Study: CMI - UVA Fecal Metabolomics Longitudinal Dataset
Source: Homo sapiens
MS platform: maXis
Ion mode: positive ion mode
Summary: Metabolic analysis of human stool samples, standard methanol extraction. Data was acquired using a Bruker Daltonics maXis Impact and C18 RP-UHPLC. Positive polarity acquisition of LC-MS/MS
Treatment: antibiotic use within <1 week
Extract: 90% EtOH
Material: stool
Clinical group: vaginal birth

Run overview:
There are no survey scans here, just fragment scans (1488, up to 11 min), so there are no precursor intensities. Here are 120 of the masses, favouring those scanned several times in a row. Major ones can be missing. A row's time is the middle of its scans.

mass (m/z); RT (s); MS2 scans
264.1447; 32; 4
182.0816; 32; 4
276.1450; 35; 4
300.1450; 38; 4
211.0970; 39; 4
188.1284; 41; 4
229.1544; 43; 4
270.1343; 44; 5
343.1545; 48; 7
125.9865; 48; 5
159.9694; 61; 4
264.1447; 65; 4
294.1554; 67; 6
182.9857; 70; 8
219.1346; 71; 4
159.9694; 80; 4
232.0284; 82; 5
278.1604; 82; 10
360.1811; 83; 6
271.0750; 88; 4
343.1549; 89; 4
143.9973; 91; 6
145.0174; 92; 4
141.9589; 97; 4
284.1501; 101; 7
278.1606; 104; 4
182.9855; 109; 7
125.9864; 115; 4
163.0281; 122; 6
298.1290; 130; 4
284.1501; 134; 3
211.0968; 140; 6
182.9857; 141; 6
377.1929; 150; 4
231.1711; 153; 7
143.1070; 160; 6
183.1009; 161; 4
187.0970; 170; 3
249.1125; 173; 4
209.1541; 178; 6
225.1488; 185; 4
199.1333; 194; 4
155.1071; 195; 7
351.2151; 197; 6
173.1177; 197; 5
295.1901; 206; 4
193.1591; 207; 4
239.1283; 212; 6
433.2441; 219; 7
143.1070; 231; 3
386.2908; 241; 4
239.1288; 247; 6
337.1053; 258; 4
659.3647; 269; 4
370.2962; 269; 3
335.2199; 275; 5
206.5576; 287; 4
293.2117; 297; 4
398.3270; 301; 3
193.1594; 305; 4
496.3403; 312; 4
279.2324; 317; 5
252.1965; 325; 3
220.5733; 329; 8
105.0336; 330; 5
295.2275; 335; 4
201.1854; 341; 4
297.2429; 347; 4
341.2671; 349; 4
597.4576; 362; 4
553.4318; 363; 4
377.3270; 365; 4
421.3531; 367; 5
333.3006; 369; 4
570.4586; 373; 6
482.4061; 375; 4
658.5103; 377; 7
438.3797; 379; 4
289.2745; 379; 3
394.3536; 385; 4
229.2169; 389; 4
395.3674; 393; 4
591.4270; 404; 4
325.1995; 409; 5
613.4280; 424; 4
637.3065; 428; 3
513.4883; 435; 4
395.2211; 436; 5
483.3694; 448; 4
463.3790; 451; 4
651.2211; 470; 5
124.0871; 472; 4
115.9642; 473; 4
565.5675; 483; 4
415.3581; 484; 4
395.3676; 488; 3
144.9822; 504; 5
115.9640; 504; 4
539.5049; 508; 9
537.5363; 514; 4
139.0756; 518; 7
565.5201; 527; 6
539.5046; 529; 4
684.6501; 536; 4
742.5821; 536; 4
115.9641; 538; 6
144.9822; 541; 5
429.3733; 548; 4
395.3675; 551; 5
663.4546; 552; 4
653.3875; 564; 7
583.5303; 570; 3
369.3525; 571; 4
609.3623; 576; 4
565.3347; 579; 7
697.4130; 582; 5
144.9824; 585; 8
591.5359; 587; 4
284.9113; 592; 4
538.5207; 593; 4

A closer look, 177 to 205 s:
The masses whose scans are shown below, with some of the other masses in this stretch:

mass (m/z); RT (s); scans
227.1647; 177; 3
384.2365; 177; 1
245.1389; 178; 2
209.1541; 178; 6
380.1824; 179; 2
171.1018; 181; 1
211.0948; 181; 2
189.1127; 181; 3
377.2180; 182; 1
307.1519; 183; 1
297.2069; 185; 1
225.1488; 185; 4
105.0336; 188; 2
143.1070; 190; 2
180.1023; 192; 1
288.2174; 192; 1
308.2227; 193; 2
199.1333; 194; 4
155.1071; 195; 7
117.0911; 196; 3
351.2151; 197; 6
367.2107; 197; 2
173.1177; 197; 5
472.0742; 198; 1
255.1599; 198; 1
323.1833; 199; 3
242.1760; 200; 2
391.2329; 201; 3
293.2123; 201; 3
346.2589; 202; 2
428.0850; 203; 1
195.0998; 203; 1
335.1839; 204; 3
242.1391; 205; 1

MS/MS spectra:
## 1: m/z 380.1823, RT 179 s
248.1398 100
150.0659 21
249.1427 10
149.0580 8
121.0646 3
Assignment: Neutral losses: C5H8O4 to 248.1398. Assigned product ions: 248.1398 C13H18N3O2+, 150.0659 C7H8N3O+. [M+H]+ of C18H25N3O6, probably CCCCCC(=O)Cc1cnc2ccn(C3OC(CO)C(O)C3O)c(=O)n12. (p = 0.76). Class: Pyrimidine nucleosides.
Possible structures for C18H25N3O6 [M+H]+ (probability):
- CCCCCC(=O)Cc1cnc2ccn(C3OC(CO)C(O)C3O)c(=O)n12 (0.76)
- something else (0.24)

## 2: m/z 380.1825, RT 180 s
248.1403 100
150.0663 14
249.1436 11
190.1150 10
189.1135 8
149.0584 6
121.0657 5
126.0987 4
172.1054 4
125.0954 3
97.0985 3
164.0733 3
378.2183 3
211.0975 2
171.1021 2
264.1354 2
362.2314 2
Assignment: Neutral losses: C5H8O4 to 248.1403. Fragments: 248.1403 C13H18N3O2+, 150.0663 C7H8N3O+, 121.0657 C8H9O+. Tentatively CCCCCC(=O)Cc1cnc2ccn(C3OC(CO)C(O)C3O)c(=O)n12 (C18H25N3O6, [M+H]+). (p = 0.58).
Possible structures for C18H25N3O6 [M+H]+ (probability):
- CCCCCC(=O)Cc1cnc2ccn(C3OC(CO)C(O)C3O)c(=O)n12 (0.58)
- something else (0.42)

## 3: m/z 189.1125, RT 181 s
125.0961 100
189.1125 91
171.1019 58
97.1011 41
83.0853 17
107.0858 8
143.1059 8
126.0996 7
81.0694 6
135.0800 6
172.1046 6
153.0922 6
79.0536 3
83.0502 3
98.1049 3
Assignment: Assigned product ions: 171.1019 C9H15O3+, 125.0961 C8H13O+, 97.1011 C7H13+. Azelaic acid, C9H16O4, [M+H]+, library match (level 2). SMILES O=C(O)CCCCCCCC(=O)O Lipid shorthand: FA 9:1;O2.

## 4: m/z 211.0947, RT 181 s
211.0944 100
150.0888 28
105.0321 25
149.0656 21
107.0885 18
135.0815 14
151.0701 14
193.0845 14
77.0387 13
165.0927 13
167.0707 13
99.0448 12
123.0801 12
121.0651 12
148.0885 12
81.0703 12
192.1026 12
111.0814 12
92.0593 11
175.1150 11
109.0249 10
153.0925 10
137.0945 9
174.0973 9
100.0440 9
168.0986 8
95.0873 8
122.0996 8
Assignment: Elutes with scan 3, and together they fit one molecule, C9H16O4, as [M+H]+ there and [M+Na]+ here. The ion is then C9H16NaO4+.

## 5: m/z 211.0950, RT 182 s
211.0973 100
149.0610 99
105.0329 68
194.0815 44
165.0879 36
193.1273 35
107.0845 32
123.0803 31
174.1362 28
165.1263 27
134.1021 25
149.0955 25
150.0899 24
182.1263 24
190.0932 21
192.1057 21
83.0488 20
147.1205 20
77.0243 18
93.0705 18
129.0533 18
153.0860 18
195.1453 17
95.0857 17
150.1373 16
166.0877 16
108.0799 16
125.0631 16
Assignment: Comes out with scan 3, and together they fit one molecule, C9H16O4, as [M+H]+ there and [M+Na]+ here. From this scan alone: Fragments with one fitting formula: 123.0803 C8H11O+, 95.0857 C7H11+, 83.0488 C5H7O+. No formula scored well. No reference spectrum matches.

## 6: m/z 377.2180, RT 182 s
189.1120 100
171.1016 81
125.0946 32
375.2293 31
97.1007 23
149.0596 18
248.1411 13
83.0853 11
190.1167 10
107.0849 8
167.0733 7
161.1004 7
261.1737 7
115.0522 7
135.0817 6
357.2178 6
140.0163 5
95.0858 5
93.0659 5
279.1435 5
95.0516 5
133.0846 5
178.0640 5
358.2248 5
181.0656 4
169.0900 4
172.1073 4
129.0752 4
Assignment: Elutes with scan 3, and together they fit one molecule, C9H16O4, as [M+H]+ there and [2M+H]+ here. The ion is then C18H33O8+.

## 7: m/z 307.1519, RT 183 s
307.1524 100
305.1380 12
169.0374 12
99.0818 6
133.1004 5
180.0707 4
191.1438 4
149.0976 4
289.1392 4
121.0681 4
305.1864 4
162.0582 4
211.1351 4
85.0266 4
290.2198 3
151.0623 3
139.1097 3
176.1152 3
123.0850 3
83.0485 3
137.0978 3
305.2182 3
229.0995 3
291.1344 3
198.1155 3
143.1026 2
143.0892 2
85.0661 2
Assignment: Fragments: 191.1438 C13H19O+, 139.1097 C7H16NaO+, 133.1004 C10H13+, 85.0266 C2H6NaO2+, 83.0485 C5H7O+. Best ion formula, uncertain: C15H24NaO5+.

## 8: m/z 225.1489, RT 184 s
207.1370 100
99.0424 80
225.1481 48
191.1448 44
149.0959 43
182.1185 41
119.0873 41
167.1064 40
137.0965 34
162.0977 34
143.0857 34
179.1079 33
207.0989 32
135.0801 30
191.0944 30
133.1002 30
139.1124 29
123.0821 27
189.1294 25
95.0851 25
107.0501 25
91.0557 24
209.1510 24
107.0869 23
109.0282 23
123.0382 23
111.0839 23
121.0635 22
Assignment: Neutral losses: C2H6O to 179.1079. Peaks explained: 167.1064 C10H15O2+, 149.0959 C10H13O+, 143.0857 C11H11+, 137.0965 C9H13O+. Best ion formula, uncertain: C13H21O3+.

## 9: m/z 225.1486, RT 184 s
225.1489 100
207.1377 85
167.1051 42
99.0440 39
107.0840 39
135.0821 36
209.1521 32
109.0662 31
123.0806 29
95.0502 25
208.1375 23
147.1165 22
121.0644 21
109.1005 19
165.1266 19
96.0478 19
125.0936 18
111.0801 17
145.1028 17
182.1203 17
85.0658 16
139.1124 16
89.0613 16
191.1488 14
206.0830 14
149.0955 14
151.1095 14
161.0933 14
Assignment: Neutral losses: H2O to 207.1377, C2H4O2 to 165.1266. Fragment formulas: 207.1377 C13H19O2+, 99.0440 C5H7O2+. Ion formula C13H21O3+; adduct and structure open.

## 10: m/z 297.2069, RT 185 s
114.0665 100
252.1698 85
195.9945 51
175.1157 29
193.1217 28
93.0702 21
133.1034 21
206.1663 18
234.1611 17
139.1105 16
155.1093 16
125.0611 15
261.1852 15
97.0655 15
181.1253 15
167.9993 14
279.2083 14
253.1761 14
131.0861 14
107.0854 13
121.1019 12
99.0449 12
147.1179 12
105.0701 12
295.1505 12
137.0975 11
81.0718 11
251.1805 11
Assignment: Neutral losses: 2 H2O to 261.1852. Fragments with one fitting formula: 121.1019 C9H13+, 107.0854 C8H11+, 105.0701 C8H9+, 93.0702 C7H9+. No formula scored well. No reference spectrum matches.

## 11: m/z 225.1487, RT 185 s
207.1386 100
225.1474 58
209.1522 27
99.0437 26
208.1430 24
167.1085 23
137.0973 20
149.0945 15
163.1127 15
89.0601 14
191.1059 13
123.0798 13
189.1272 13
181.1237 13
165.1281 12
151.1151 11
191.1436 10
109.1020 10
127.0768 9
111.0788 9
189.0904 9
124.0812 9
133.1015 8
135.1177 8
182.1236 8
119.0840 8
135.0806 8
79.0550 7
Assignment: Neutral losses: H2O to 207.1386, 2 H2O to 189.1272, C2H4O2 to 165.1281. Ion formula C13H21O3+; adduct and structure open. A better scan would help confirm this. (p = 0.97)

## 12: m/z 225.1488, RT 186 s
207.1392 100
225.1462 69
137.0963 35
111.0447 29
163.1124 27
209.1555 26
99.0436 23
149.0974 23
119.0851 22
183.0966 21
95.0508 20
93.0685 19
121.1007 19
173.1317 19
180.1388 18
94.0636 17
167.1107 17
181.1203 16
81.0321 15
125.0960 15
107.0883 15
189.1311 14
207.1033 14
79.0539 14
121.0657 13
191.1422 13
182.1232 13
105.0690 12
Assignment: Neutral losses: H2O to 207.1392. Fragments with one fitting formula: 163.1124 C11H15O+, 137.0963 C9H13O+, 125.0960 C8H13O+, 111.0447 C6H7O2+, 79.0539 C6H7+. Formula candidates: C13H21O3+, score 0.49. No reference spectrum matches.

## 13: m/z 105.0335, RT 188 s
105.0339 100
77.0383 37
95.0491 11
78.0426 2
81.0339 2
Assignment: Neutral losses: CO to 77.0383. Ion formula C7H5O+; adduct and structure open. A better scan would help confirm this. (p = 0.96).
Possible structures for C7H4O [M+H]+ (probability):
- bicyclo[3.1.0]hexa-1,3,5-triene-2-carbaldehyde, O=Cc1ccc2cc1-2 (0.06)
- bicyclo[2.2.1]hepta-1(6),3,5-trien-2-one, O=C1C=C2C=C=C1C2 (0.04)
- hept-1-en-3,5-diyn-1-one, CC#CC#CC=C=O (0.03)
- something else (0.87)

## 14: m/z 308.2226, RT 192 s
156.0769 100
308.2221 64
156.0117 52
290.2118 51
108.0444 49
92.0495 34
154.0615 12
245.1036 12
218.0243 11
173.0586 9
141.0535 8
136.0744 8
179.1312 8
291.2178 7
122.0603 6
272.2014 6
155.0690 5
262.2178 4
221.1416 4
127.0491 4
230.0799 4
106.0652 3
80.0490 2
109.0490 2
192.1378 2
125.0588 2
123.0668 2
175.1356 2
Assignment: Neutral losses: H2O to 290.2118. Assigned ions: 290.2118 C18H28NO2+, 122.0603 C7H8NO+, 108.0444 C6H6NO+, 92.0495 C6H6N+. C18H30NO3+; most likely C18H29NO3 as [M+H]+. No structure assigned.

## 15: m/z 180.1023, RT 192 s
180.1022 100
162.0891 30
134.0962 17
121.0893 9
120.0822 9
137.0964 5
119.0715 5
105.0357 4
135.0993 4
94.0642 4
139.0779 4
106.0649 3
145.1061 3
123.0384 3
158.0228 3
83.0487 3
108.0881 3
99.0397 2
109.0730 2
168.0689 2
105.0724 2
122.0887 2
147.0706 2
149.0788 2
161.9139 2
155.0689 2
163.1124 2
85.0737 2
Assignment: Neutral losses: HNCO to 137.0964, CH2O2 to 134.0962, C2H4O2 to 120.0822. Ion formula C10H14NO2+; adduct and structure open.

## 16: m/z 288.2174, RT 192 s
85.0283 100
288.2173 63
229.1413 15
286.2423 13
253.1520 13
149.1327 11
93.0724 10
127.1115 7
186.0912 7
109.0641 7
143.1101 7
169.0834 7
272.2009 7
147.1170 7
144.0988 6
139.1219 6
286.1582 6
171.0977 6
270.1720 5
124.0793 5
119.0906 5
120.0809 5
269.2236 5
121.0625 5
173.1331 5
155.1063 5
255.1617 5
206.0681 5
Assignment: Fragments: 149.1327 C11H17+, 85.0283 C4H5O2+. Ion formula C15H30NO4+; adduct and structure open. (p = 1.00) Class: Fatty Acyls.

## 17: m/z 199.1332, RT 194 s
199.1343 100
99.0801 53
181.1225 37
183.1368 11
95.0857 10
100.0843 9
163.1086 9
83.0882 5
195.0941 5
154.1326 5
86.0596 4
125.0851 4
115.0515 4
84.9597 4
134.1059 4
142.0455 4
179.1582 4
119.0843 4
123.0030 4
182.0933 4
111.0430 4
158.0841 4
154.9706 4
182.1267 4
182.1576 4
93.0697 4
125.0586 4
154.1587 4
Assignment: Fragment formulas: 181.1225 C11H17O2+, 99.0801 C6H11O+, 95.0857 C7H11+, 93.0697 C7H9+. Ion formula C11H19O3+; adduct and structure open. (p = 0.99)

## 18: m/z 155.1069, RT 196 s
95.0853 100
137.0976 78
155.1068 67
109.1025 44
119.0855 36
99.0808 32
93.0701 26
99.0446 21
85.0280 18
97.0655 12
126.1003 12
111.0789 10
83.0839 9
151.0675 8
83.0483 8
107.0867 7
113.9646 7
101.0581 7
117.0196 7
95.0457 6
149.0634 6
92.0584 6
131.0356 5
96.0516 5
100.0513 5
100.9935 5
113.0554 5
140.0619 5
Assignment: Neutral losses: 2 H2O to 119.0855, C4H8 to 99.0446, C2H4O2 to 95.0853. C9H15O2+; most likely C9H14O2 as [M+H]+. No structure assigned. A better scan would help confirm this. (p = 0.86).
Possible structures for C9H14O2 [M+H]+ (probability):
- 5-pent-1-enyloxolan-2-one, CCCC=CC1CCC(=O)O1 (0.13)
- 5-(3-methylbut-1-enyl)oxolan-2-one, CC(C)C=CC1CCC(=O)O1 (0.04)
- something else (0.83)

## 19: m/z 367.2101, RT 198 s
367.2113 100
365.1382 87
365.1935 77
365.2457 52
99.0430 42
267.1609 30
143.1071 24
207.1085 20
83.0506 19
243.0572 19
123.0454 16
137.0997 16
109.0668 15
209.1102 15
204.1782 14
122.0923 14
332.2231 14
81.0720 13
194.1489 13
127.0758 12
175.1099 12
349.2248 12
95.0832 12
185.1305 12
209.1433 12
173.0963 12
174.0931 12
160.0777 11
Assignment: Best ion formula, uncertain: C18H32NaO6+. A better scan would help confirm this.

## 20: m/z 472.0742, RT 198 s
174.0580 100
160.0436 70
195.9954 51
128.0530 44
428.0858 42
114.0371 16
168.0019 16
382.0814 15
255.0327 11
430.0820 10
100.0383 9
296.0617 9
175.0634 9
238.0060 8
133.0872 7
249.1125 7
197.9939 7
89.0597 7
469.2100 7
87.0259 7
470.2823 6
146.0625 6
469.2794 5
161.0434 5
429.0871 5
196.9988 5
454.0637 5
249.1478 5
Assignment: Fragment formulas: 174.0580 C7H12NO2S+, 160.0436 C6H10NO2S+. Best ion formula, uncertain: C19H20ClFN3O6S+. (p = 0.82) Class: Carboxylic acids and derivatives.

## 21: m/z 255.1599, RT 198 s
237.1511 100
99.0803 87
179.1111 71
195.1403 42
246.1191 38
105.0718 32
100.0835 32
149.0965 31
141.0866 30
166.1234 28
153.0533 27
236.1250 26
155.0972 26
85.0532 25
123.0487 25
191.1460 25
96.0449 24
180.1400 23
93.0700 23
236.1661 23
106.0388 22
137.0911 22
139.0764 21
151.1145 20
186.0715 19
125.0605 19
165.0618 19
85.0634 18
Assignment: Best ion formula, uncertain: C14H23O4+. A better scan would help confirm this. Some main peaks are unassigned, so the spectrum may be mixed.

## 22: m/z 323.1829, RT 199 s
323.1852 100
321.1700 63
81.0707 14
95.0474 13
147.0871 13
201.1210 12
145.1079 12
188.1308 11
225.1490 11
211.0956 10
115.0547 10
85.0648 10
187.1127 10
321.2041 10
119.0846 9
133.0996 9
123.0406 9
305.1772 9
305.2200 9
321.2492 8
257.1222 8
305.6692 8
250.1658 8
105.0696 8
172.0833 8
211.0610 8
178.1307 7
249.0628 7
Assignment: Fragments with one fitting formula: 115.0547 C9H7+, 105.0696 C8H9+, 85.0648 C5H9O+. No formula scored well. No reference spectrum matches.

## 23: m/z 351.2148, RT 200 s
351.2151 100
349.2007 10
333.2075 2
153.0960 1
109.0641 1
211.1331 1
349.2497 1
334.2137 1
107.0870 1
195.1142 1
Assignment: Best ion formula, uncertain: C18H32NaO5+. This ion alone may not settle the call.

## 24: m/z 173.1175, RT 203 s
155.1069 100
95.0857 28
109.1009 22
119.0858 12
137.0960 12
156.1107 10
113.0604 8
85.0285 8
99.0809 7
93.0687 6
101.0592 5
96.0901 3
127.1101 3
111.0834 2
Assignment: Peaks explained: 155.1069 C9H15O2+, 137.0960 C9H13O+, 119.0858 C9H11+, 113.0604 C6H9O2+, 109.1009 C8H13+, 95.0857 C7H11+. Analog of gamma-Decalactone (CCCCCCC1CCC(=O)O1); mass difference +1.9793, +O -CH2. Likely C9H16O3, observed as [M+H]+. The formula is firmer than the structure.

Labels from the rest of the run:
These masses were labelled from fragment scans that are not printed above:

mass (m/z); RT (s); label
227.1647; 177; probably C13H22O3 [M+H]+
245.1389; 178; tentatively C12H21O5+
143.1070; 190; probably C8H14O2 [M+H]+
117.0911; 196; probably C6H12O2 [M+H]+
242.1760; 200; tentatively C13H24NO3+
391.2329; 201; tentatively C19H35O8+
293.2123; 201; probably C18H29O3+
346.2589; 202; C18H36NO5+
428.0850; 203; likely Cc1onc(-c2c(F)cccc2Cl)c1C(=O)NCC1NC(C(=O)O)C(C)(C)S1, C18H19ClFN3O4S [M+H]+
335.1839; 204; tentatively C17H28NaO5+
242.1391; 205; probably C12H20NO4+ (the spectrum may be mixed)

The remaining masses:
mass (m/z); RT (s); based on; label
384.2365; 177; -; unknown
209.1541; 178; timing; probably [M+H-H2O]+ of the molecule that gives 227.1647 (C13H22O3)
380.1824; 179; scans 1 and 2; likely CCCCCC(=O)Cc1cnc2ccn(C3OC(CO)C(O)C3O)c(=O)n12, C18H25N3O6 [M+H]+
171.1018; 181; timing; probably [M+H-H2O]+ of the molecule that gives 189.1127 (putatively Azelaic acid)
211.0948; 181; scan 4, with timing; probably [M+Na]+ of the molecule that gives 189.1127 (putatively Azelaic acid)
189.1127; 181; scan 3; putatively Azelaic acid, C9H16O4 [M+H]+
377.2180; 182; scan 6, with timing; probably [2M+H]+ of the molecule that gives 189.1127 (putatively Azelaic acid)
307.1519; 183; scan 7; tentatively C15H24NaO5+
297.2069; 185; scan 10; unknown
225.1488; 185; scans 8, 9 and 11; tentatively C13H21O3+
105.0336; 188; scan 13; probably C7H5O+
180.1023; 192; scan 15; probably C10H14NO2+
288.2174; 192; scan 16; C15H30NO4+
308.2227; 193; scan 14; probably C18H29NO3 [M+H]+
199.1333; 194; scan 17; C11H19O3+
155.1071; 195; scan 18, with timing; probably [M+H-H2O]+ of the molecule that gives 173.1177 (C9H16O3)
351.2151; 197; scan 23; tentatively C18H32NaO5+
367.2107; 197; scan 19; tentatively C18H32NaO6+
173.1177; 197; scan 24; probably C9H16O3 [M+H]+
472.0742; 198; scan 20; tentatively C19H20ClFN3O6S+
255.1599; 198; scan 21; tentatively C14H23O4+ (the spectrum may be mixed)
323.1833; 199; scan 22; unknown
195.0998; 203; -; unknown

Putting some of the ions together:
- At 177 s, 2 masses probably come from one molecule, C13H22O3: 227.1647 [M+H]+ and 209.1541 [M+H-H2O]+.
- At 181 s, 4 masses probably come from one molecule, putatively Azelaic acid (C9H16O4): 189.1127 [M+H]+, 211.0948 [M+Na]+, 171.1018 [M+H-H2O]+ and 377.2180 [2M+H]+.
- At 197 s, 2 masses probably come from one molecule, C9H16O3: 173.1177 [M+H]+ and 155.1071 [M+H-H2O]+.